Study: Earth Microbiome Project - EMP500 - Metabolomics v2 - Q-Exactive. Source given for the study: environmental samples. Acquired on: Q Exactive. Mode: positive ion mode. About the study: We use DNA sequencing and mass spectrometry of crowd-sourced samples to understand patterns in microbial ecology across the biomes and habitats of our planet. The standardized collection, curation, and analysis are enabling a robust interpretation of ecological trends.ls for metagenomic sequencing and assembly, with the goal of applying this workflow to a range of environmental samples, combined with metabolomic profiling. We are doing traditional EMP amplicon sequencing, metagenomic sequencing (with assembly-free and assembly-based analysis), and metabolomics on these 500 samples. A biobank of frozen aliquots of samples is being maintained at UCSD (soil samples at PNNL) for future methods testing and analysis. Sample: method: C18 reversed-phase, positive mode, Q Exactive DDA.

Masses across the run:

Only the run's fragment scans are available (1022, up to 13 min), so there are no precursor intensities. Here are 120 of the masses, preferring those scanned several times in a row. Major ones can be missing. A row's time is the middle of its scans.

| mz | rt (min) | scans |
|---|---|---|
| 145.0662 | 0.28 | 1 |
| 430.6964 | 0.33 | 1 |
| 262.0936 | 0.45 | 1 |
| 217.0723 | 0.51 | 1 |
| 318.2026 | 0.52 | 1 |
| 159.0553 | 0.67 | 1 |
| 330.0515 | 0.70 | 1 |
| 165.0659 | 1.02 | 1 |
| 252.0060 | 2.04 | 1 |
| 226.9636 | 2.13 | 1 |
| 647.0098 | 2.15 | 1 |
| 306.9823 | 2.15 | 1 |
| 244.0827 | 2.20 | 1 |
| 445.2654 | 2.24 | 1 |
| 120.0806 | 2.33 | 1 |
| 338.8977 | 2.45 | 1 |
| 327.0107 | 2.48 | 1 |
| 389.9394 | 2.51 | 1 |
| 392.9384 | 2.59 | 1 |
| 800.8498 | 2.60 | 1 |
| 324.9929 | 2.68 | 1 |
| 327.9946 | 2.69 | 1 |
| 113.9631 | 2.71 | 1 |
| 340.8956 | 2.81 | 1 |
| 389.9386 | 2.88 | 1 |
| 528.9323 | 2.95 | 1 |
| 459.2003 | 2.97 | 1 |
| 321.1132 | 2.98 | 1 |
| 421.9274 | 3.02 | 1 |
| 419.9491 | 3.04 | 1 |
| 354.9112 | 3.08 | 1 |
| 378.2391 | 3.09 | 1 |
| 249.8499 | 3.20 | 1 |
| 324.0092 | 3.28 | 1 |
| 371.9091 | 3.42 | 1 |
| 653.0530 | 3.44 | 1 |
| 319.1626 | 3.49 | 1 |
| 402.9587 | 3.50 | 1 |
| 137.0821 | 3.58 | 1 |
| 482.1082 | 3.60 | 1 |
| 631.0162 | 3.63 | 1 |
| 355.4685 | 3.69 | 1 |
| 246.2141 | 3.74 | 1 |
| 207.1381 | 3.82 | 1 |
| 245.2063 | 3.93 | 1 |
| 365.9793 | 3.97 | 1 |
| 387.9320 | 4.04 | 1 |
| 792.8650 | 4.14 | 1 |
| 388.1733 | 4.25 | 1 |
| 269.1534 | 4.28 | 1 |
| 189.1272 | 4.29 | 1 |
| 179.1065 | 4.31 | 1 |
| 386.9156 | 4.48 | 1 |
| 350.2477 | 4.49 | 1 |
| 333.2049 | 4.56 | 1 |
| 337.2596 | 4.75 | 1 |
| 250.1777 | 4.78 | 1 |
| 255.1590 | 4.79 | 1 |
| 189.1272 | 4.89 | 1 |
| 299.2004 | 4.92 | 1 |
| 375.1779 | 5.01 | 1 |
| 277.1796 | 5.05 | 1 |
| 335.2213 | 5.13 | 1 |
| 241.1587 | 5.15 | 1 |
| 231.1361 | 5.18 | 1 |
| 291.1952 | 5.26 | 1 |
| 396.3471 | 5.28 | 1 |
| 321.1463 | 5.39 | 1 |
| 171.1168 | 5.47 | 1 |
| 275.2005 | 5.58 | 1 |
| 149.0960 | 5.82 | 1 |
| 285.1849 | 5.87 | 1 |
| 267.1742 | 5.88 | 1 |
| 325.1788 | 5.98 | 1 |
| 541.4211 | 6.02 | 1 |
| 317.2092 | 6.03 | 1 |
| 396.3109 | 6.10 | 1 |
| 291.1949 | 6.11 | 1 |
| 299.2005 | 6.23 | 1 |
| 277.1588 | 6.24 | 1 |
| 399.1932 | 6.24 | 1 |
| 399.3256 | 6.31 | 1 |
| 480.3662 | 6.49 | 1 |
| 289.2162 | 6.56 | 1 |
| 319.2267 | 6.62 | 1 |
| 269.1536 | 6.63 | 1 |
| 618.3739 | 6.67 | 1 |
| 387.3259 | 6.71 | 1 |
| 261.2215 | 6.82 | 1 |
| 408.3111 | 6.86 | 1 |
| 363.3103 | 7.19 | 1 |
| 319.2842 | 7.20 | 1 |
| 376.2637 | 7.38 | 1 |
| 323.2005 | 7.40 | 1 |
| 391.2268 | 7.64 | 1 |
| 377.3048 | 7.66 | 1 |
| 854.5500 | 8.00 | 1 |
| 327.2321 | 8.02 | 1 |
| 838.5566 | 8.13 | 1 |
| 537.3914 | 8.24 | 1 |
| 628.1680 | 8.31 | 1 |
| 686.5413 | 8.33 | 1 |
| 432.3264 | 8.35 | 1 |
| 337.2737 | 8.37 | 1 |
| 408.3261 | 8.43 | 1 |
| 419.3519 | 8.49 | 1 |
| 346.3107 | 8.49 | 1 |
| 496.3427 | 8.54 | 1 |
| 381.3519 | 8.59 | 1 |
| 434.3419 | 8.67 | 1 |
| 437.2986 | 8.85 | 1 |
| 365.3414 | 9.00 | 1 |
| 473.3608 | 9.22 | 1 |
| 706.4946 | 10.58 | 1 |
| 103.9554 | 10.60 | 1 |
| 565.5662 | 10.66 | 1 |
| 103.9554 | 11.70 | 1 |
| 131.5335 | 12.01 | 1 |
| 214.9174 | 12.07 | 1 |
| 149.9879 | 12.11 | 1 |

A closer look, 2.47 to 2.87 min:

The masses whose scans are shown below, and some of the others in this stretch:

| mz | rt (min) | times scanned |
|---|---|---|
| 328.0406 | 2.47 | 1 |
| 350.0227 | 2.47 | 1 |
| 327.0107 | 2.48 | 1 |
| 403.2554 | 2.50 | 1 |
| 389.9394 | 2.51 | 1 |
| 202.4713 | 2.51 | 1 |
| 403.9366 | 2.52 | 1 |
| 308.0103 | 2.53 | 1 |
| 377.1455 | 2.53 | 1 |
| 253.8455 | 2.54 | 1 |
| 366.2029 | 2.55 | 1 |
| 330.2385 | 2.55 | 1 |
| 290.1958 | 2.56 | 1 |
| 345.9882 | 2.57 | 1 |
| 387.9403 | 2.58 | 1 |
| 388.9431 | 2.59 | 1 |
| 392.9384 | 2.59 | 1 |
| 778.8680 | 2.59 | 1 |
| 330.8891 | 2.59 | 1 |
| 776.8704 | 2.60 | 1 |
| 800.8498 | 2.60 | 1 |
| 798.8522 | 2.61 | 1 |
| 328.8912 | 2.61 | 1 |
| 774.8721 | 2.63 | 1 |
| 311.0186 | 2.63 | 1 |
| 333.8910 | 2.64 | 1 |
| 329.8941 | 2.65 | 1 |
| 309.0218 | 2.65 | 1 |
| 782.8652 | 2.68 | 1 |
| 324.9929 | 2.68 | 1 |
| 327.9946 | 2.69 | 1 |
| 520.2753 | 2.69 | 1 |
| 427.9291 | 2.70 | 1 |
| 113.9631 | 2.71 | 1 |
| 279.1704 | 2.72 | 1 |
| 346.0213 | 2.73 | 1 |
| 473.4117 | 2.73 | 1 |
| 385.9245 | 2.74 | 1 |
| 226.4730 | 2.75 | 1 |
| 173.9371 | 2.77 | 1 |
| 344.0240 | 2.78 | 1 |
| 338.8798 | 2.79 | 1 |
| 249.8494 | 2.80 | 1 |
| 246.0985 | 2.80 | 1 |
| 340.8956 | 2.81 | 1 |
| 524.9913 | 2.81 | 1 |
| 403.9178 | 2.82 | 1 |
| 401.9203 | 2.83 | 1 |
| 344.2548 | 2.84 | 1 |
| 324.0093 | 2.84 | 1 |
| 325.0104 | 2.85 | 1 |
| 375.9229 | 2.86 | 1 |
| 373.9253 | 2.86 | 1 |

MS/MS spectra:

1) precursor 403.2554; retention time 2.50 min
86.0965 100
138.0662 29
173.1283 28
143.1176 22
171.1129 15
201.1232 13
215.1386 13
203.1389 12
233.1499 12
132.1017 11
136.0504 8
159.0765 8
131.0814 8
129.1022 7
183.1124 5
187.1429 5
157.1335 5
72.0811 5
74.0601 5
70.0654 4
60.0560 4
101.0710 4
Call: Likely formula C18H34N4O6 ([M+H]+, ion C18H35N4O6+). Estimated probability 0.94. Class: Polypeptides.
Fragment ions:
m/z 70.0654 C4H8N+
m/z 72.0811 C4H10N+
m/z 74.0601 C3H8NO+
m/z 86.0965 C5H12N+
m/z 129.1022 C6H13N2O+
m/z 131.0814 C5H11N2O2+
m/z 132.1017 C6H14NO2+
m/z 136.0504 C6H6N3O+
m/z 138.0662 C6H8N3O+
m/z 143.1176 C7H15N2O+
m/z 157.1335 C8H17N2O+
m/z 159.0765 C6H11N2O3+
m/z 171.1129 C8H15N2O2+
m/z 173.1283 C8H17N2O2+
m/z 183.1124 C9H15N2O2+
m/z 201.1232 C9H17N2O3+
m/z 203.1389 C9H19N2O3+
m/z 215.1386 C10H19N2O3+ (loss of C8H16N2O3)
m/z 233.1499 C10H21N2O4+ (loss of C8H14N2O2)

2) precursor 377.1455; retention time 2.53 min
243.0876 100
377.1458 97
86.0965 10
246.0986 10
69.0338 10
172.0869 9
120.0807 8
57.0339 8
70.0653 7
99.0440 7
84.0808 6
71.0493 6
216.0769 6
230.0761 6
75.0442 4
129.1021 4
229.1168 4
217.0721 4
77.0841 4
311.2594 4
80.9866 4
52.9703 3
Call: Level 3: C17H20N4O6 | [M+H]+ | Riboflavin or isomer | OC(Cn1c2nc(=O)nc(O)c-2nc2cc(C)c(C)cc21)C(O)C(O)CO. Belongs to Organoheterocyclic compounds > Pteridines and derivatives.
Fragment ions:
m/z 57.0339 C3H5O+
m/z 69.0338 C4H5O+
m/z 71.0493 C4H7O+
m/z 75.0442 C3H7O2+
m/z 99.0440 C5H7O2+
m/z 172.0869 C10H10N3+
m/z 216.0769 C11H10N3O2+ (loss of C6H11NO4)
m/z 243.0876 C12H11N4O2+ (loss of C5H10O4)
m/z 377.1458 precursor

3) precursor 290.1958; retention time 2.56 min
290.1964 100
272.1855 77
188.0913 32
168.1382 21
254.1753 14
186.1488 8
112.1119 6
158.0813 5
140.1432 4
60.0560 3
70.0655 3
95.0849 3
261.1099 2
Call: Likely formula C14H27NO5 ([M+H]+, ion C14H28NO5+). Estimated probability 0.75.
Fragment ions:
m/z 70.0655 C4H8N+
m/z 112.1119 C7H14N+ (loss of C7H14O5)
m/z 140.1432 C9H18N+ (loss of C5H10O5)
m/z 158.0813 C7H12NO3+ (loss of C7H16O2)
m/z 168.1382 C10H18NO+ (loss of C4H10O4)
m/z 186.1488 C10H20NO2+ (loss of C4H8O3)
m/z 188.0913 C8H14NO4+ (loss of C6H14O)
m/z 254.1753 C14H24NO3+ (loss of 2 H2O)
m/z 272.1855 C14H26NO4+ (loss of H2O)
m/z 290.1964 precursor

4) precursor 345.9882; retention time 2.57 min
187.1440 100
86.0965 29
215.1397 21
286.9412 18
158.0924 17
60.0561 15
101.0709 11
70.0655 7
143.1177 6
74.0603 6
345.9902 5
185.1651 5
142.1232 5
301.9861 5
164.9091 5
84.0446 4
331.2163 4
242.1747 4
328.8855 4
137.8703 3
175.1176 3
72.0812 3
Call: Small ions: 143.1177 C7H15N2O+, 101.0709 C4H9N2O+, 86.0965 C5H12N+, 74.0603 C3H8NO+, 70.0655 C4H8N+. No formula scored well. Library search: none.

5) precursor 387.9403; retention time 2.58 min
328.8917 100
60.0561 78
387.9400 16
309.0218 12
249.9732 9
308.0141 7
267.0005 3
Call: Likely formula C11H11Br2N5O ([M+H]+, ion C11H12Br2N5O+). Estimated probability 0.97. Class: Carboxylic acids and derivatives.
Possible structures for C11H11Br2N5O [M+H]+ (probability):
cylindradine A, NC1=NC2c3[nH]c(Br)c(Br)c3C(=O)N3CCCC23N1, p=17%
Dibromoisophakellin, N=C1NC2c3c([nH]c(Br)c3Br)C(=O)N3CCCC23N1, p=13%
Dibromophakellin - CASMI2016 Category 1 - Challenge 6, NC1=NC2n3c(cc(Br)c3Br)C(=O)N3CCCC23N1, p=6%
other, p=64%
Fragment ions:
m/z 249.9732 C8H5BrN5+ (loss of C3H7BrO)
m/z 308.0141 C11H11BrN5O+ (loss of HBr)
m/z 309.0218 C11H12BrN5O+•
m/z 328.8917 C10H7Br2N2O+ (loss of CH5N3)
m/z 387.9400 precursor

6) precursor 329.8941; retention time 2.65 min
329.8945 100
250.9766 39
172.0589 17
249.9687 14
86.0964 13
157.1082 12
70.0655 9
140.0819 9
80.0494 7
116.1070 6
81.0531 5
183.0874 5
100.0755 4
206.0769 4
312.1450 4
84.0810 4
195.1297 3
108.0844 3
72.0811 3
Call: Small ions: 116.1070 C6H14NO+, 100.0755 C5H10NO+, 86.0964 C5H12N+, 84.0810 C5H10N+, 80.0494 C5H6N+, 72.0811 C4H10N+, 70.0655 C4H8N+. No formula scored well. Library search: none.

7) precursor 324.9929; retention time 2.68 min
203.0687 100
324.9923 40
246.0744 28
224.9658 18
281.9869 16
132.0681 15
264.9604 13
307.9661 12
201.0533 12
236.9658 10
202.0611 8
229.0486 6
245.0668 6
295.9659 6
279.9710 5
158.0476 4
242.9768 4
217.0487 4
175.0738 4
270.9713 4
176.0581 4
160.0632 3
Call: Likely formula C11H9BrN4O3 ([M+H]+, ion C11H10BrN4O3+). Estimated probability 0.99.
Possible structures for C11H9BrN4O3 [M+H]+ (probability):
O=C1NC(=O)C(=C2CCNC(=O)c3[nH]cc(Br)c32)N1, p=11%
O=C1N=C(C2CCNC(=O)c3[nH]c(Br)cc32)C(=O)N1 (in silico), p=5%
other, p=84%
Fragment ions:
m/z 132.0681 C8H8N2+•
m/z 201.0533 C10H7N3O2+•
m/z 202.0611 C10H8N3O2+ (loss of CH2BrNO)
m/z 203.0687 C10H9N3O2+•
m/z 224.9658 C8H6BrN2O+ (loss of C3H4N2O2)
m/z 236.9658 C9H6BrN2O+ (loss of C2H4N2O2)
m/z 242.9768 C8H8BrN2O2+ (loss of C3H2N2O)
m/z 245.0668 C11H9N4O3+ (loss of HBr)
m/z 246.0744 C11H10N4O3+•
m/z 264.9604 C10H6BrN2O2+ (loss of CH4N2O)
m/z 279.9710 C10H7BrN3O2+ (loss of CH3NO)
m/z 281.9869 C10H9BrN3O2+ (loss of HNCO)
m/z 295.9659 C10H7BrN3O3+ (loss of CH3N)
m/z 307.9661 C11H7BrN3O3+ (loss of NH3)
m/z 324.9923 precursor

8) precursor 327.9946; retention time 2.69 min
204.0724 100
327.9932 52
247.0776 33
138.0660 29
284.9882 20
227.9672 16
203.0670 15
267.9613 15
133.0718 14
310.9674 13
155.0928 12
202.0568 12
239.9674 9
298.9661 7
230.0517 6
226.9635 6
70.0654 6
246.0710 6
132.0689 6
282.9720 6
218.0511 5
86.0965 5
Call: Mass differences fit NH3 to 310.9674, HNCO to 284.9882. Small ions: 86.0965 C5H12N+, 70.0654 C4H8N+. No formula scored well. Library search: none.

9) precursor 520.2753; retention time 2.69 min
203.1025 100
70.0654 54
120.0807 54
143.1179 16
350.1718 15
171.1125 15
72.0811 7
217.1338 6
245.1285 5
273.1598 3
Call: Likely formula C25H37N5O7 ([M+H]+, ion C25H38N5O7+). Estimated probability 1.00. Class: Polypeptides.
Possible structures for C25H37N5O7 [M+H]+ (probability):
CC(N)C(=O)NC(C(=O)NC(Cc1ccccc1)C(=O)N1CCCC1C(=O)NC(CO)C(=O)O)C(C)C (in silico), p=14%
other, p=86%
Fragment ions:
m/z 70.0654 C4H8N+
m/z 72.0811 C4H10N+
m/z 120.0807 C8H10N+
m/z 143.1179 C7H15N2O+
m/z 171.1125 C8H15N2O2+
m/z 203.1025 C8H15N2O4+
m/z 217.1338 C13H17N2O+
m/z 245.1285 C14H17N2O2+
m/z 350.1718 C17H24N3O5+ (loss of C8H14N2O2)

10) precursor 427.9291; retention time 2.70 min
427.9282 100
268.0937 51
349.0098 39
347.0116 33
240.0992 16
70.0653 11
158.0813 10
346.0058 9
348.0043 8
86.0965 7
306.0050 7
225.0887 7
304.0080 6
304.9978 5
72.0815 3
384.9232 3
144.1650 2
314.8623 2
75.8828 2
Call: Small ions: 158.0813 C7H12NO3+, 86.0965 C5H12N+, 70.0653 C4H8N+. No formula scored well. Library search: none.

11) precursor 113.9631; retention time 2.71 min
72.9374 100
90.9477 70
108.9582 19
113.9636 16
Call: Reads as iron adduct ion (FeC2H4NO+). Estimated probability 0.97.

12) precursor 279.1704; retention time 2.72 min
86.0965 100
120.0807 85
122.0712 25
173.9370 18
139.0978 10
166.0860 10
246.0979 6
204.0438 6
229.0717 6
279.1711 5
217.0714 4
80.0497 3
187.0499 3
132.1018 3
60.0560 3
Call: [M+H]+ of C15H22N2O3; probably H-Leu-Phe-OH, CC(C)CC(N)C(=O)NC(Cc1ccccc1)C(=O)O or a near isomer. Estimated probability 0.71. Class: Carboxylic acids and derivatives.
Possible structures for C15H22N2O3 [M+H]+ (probability):
H-Leu-Phe-OH, CC(C)CC(N)C(=O)NC(Cc1ccccc1)C(=O)O, p=39%
H-Ile-Phe, CCC(C)C(N)C(=O)NC(Cc1ccccc1)C(=O)O, p=6%
other, p=55%
Fragment ions:
m/z 86.0965 C5H12N+ (loss of C10H11NO3)
m/z 120.0807 C8H10N+ (loss of C7H13NO3)
m/z 166.0860 C9H12NO2+ (loss of C6H11NO)
m/z 279.1711 precursor

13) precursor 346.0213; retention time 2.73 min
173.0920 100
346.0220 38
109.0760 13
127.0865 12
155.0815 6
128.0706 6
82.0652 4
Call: [M+H]+ of C12H14BrN3O4; best candidate, uncertain: manzacidin A, CC1(COC(=O)c2cc(Br)c[nH]2)CC(C(=O)O)N=CN1. The selected precursor is its M+2 isotope peak. Estimated probability 0.51.

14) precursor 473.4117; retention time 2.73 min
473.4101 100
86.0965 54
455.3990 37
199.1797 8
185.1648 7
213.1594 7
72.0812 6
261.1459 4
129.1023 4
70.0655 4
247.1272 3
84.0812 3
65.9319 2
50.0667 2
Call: Best ion formula, uncertain: C30H53N2O2+. This scan alone may not settle the call. Estimated probability 0.54.
Fragment ions:
m/z 70.0655 C4H8N+
m/z 72.0812 C4H10N+
m/z 84.0812 C5H10N+
m/z 86.0965 C5H12N+
m/z 129.1023 C6H13N2O+
m/z 185.1648 C10H21N2O+
m/z 199.1797 C11H23N2O+
m/z 213.1594 C11H21N2O2+
m/z 455.3990 C30H51N2O+ (loss of H2O)
m/z 473.4101 precursor

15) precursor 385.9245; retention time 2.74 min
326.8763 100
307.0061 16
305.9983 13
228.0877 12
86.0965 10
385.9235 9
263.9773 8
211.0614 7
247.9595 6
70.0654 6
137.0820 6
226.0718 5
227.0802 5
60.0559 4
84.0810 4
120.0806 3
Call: Likely formula C11H9Br2N5O ([M+H]+, ion C11H10Br2N5O+). Estimated probability 0.97.
Possible structures for C11H9Br2N5O [M+H]+ (probability):
Stevensine, Nc1nc(C2=CCNC(=O)c3[nH]c(Br)c(Br)c32)c[nH]1, p=13%
N=C1NC2c3c([nH]c(Br)c3Br)C(=O)N3C=CCC23N1 (in silico), p=6%
NC1=NC23C=CCN2C(=O)c2cc(Br)c(Br)n2C3N1 (in silico), p=3%
other, p=78%
Fragment ions:
m/z 70.0654 C4H8N+
m/z 137.0820 C6H9N4+
m/z 211.0614 C11H7N4O+
m/z 263.9773 C10H7BrN3O+ (loss of CH3BrN2)
m/z 305.9983 C11H9BrN5O+ (loss of HBr)
m/z 307.0061 C11H10BrN5O+•
m/z 326.8763 C10H5Br2N2O+ (loss of CH5N3)
m/z 385.9235 precursor

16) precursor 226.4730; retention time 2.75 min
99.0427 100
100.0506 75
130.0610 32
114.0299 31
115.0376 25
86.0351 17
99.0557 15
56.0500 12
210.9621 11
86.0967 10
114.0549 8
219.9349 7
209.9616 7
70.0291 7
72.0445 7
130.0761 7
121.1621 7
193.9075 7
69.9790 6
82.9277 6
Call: No formula scored well. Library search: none.

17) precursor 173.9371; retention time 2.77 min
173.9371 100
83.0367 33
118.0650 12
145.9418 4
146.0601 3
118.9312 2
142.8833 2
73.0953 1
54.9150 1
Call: Mass differences fit CO to 145.9418. No formula scored well. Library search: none.

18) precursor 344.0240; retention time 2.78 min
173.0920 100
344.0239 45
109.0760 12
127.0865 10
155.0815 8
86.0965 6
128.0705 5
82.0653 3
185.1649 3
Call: [M+H]+ of C12H14BrN3O4; best candidate, uncertain: manzacidin A, CC1(COC(=O)c2cc(Br)c[nH]2)CC(C(=O)O)N=CN1. Estimated probability 0.67.
Possible structures for C12H14BrN3O4 [M+H]+ (probability):
manzacidin A, CC1(COC(=O)c2cc(Br)c[nH]2)CC(C(=O)O)N=CN1, p=67%
CC1(COC(=O)c2ccc(Br)[nH]2)CC(C(=O)O)N=CN1, p=4%
other, p=29%
Fragment ions:
m/z 86.0965 C5H12N+
m/z 109.0760 C6H9N2+
m/z 127.0865 C6H11N2O+
m/z 128.0705 C6H10NO2+
m/z 155.0815 C7H11N2O2+ (loss of C5H4BrNO2)
m/z 173.0920 C7H13N2O3+ (loss of C5H2BrNO)
m/z 344.0239 precursor

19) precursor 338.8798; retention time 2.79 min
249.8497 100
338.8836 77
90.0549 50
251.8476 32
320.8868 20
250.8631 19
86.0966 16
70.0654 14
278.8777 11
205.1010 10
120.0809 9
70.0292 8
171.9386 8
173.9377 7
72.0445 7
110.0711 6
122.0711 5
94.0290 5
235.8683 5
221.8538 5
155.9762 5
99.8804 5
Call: Small ions: 122.0711 C6H8N3+, 120.0809 C8H10N+, 110.0711 C5H8N3+, 94.0290 C5H4NO+, 90.0549 C3H8NO2+, 86.0966 C5H12N+, 72.0445 C3H6NO+, 70.0654 C4H8N+, 70.0292 C3H4NO+. No formula scored well. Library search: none.

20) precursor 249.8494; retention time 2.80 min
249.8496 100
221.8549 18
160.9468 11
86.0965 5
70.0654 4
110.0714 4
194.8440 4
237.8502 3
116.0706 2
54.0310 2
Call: Mass differences fit CO to 221.8549. No formula scored well. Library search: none.

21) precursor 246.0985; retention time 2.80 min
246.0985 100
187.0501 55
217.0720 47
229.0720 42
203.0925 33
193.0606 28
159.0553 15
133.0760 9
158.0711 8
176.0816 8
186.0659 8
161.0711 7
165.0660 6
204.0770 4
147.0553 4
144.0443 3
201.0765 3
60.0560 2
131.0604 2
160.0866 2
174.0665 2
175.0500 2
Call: Ion formula C11H12N5O2+; adduct and structure open. Estimated probability 1.00.
Fragment ions:
m/z 133.0760 C8H9N2+ (loss of C3H3N3O2)
m/z 144.0443 C9H6NO+ (loss of C2H6N4O)
m/z 147.0553 C8H7N2O+ (loss of C3H5N3O)
m/z 158.0711 C9H8N3+ (loss of C2H4N2O2)
m/z 159.0553 C9H7N2O+ (loss of C2H5N3O)
m/z 161.0711 C9H9N2O+ (loss of C2H3N3O)
m/z 165.0660 C8H9N2O2+ (loss of C3H3N3)
m/z 176.0816 C9H10N3O+ (loss of C2H2N2O)
m/z 186.0659 C10H8N3O+ (loss of CH4N2O)
m/z 187.0501 C10H7N2O2+ (loss of CH5N3)
m/z 201.0765 C10H9N4O+ (loss of CH3NO)
m/z 203.0925 C10H11N4O+ (loss of HNCO)
m/z 204.0770 C10H10N3O2+ (loss of CH2N2)
m/z 217.0720 C10H9N4O2+ (loss of CH3N)
m/z 229.0720 C11H9N4O2+ (loss of NH3)
m/z 246.0985 precursor

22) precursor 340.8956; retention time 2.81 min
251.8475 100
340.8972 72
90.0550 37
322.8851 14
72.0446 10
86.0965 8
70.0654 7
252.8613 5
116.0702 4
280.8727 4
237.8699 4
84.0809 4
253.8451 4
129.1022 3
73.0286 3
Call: Mass differences fit H2O to 322.8851. Small ions: 90.0550 C3H8NO2+, 86.0965 C5H12N+, 72.0446 C3H6NO+, 70.0654 C4H8N+. No formula scored well. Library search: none.

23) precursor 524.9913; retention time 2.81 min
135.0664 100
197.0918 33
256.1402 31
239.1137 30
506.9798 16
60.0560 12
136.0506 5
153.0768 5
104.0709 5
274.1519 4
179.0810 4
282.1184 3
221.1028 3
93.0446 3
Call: Mass differences fit H2O to 506.9798. Small ions: 135.0664 C6H7N4+. No formula scored well. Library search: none.

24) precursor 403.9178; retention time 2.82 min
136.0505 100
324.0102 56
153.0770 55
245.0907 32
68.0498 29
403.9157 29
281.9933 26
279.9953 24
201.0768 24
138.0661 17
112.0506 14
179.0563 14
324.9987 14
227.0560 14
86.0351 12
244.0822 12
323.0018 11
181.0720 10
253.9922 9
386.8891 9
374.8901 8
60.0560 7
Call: Small ions: 153.0770 C6H9N4O+, 138.0661 C6H8N3O+, 112.0506 C4H6N3O+, 68.0498 C4H6N+. No formula scored well. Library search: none.

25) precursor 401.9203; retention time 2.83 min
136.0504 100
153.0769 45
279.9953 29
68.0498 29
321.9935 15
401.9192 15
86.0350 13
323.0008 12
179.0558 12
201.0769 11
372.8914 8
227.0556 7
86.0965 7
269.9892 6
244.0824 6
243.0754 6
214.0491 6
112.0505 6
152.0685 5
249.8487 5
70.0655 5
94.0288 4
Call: Likely formula C11H9Br2N5O2 ([M+H]+, ion C11H10Br2N5O2+). Estimated probability 0.96. Class: Carboxylic acids and derivatives.
Possible structures for C11H9Br2N5O2 [M+H]+ (probability):
NC1=NC(=O)C(=CC2CNC(=O)c3cc(Br)c(Br)n32)N1 (in silico), p=16%
other, p=84%
Fragment ions:
m/z 68.0498 C4H6N+
m/z 70.0655 C4H8N+
m/z 94.0288 C5H4NO+
m/z 112.0505 C4H6N3O+
m/z 136.0504 C6H6N3O+
m/z 153.0769 C6H9N4O+
m/z 179.0558 C7H7N4O2+
m/z 201.0769 C10H9N4O+
m/z 279.9953 C10H9BrN4O+•
m/z 321.9935 C11H9BrN5O2+ (loss of HBr)
m/z 323.0008 C11H10BrN5O2+•
m/z 401.9192 precursor

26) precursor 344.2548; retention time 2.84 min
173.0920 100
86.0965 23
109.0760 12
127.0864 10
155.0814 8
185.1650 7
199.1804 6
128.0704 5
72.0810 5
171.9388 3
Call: Likely formula C17H33N3O4 ([M+H]+, ion C17H34N3O4+). Estimated probability 0.88. Class: Polypeptides. This scan alone may not settle the call.
Fragment ions:
m/z 72.0810 C4H10N+
m/z 86.0965 C5H12N+
m/z 109.0760 C6H9N2+
m/z 127.0864 C6H11N2O+
m/z 128.0704 C6H10NO2+
m/z 155.0814 C7H11N2O2+ (loss of C10H23NO2)
m/z 173.0920 C7H13N2O3+ (loss of C10H21NO)
m/z 185.1650 C10H21N2O+ (loss of C7H13NO3)
m/z 199.1804 C11H23N2O+ (loss of C6H11NO3)

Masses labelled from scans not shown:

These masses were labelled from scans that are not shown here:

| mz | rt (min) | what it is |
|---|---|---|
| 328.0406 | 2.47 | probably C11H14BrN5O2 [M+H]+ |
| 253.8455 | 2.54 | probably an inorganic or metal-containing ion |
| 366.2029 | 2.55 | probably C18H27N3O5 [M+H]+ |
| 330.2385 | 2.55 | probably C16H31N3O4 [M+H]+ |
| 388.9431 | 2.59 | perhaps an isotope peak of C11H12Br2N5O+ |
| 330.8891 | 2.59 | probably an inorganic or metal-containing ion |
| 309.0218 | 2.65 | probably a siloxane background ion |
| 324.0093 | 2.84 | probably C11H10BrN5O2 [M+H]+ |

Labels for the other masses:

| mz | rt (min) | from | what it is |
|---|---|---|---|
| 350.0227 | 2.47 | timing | probably [M+Na]+ of the molecule that gives 328.0406 (C11H14BrN5O2) |
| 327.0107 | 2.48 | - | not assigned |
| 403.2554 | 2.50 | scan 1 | probably C18H34N4O6 [M+H]+ |
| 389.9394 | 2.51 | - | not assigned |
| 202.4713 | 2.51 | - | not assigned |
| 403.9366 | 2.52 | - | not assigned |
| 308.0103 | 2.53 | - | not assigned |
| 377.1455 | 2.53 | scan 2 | tentatively Riboflavin or an isomer, C17H20N4O6 [M+H]+ |
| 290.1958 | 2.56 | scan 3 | probably C14H27NO5 [M+H]+ |
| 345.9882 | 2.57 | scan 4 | not assigned |
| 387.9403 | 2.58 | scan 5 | probably C11H11Br2N5O [M+H]+ |
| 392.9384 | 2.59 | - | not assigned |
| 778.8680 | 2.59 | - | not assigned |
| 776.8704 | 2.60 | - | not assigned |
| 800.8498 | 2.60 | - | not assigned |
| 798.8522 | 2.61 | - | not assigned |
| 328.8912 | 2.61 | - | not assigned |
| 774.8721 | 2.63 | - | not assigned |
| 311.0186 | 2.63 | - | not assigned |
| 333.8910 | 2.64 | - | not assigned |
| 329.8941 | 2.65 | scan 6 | not assigned |
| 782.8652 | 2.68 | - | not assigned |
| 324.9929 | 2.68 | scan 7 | probably C11H9BrN4O3 [M+H]+ |
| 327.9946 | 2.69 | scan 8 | not assigned |
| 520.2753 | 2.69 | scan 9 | probably C25H37N5O7 [M+H]+ |
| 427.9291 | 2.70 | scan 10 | not assigned |
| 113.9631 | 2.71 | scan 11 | probably an iron adduct ion |
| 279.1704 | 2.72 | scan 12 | likely H-Leu-Phe-OH or an isomer, C15H22N2O3 [M+H]+ |
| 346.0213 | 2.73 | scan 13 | perhaps an isotope peak of C12H15BrN3O4+ |
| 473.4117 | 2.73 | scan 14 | tentatively C30H53N2O2+ |
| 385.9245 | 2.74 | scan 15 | probably C11H9Br2N5O [M+H]+ |
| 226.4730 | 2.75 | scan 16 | not assigned |
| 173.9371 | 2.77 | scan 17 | not assigned |
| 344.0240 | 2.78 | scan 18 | tentatively manzacidin A, C12H14BrN3O4 [M+H]+ |
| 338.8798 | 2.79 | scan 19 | not assigned |
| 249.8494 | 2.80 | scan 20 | not assigned |
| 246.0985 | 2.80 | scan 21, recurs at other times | C11H12N5O2+ (perhaps background, or a peak's tail) |
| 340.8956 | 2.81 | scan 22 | not assigned |
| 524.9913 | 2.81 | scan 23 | not assigned |
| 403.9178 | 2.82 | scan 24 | not assigned |
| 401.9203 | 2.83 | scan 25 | probably C11H9Br2N5O2 [M+H]+ |
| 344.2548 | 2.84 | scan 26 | probably C17H33N3O4 [M+H]+ |
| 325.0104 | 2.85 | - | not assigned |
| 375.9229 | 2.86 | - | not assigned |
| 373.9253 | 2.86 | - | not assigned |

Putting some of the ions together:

- At 2.47 min, 2 masses probably come from one molecule, C11H14BrN5O2: 328.0406 [M+H]+ and 350.0227 [M+Na]+.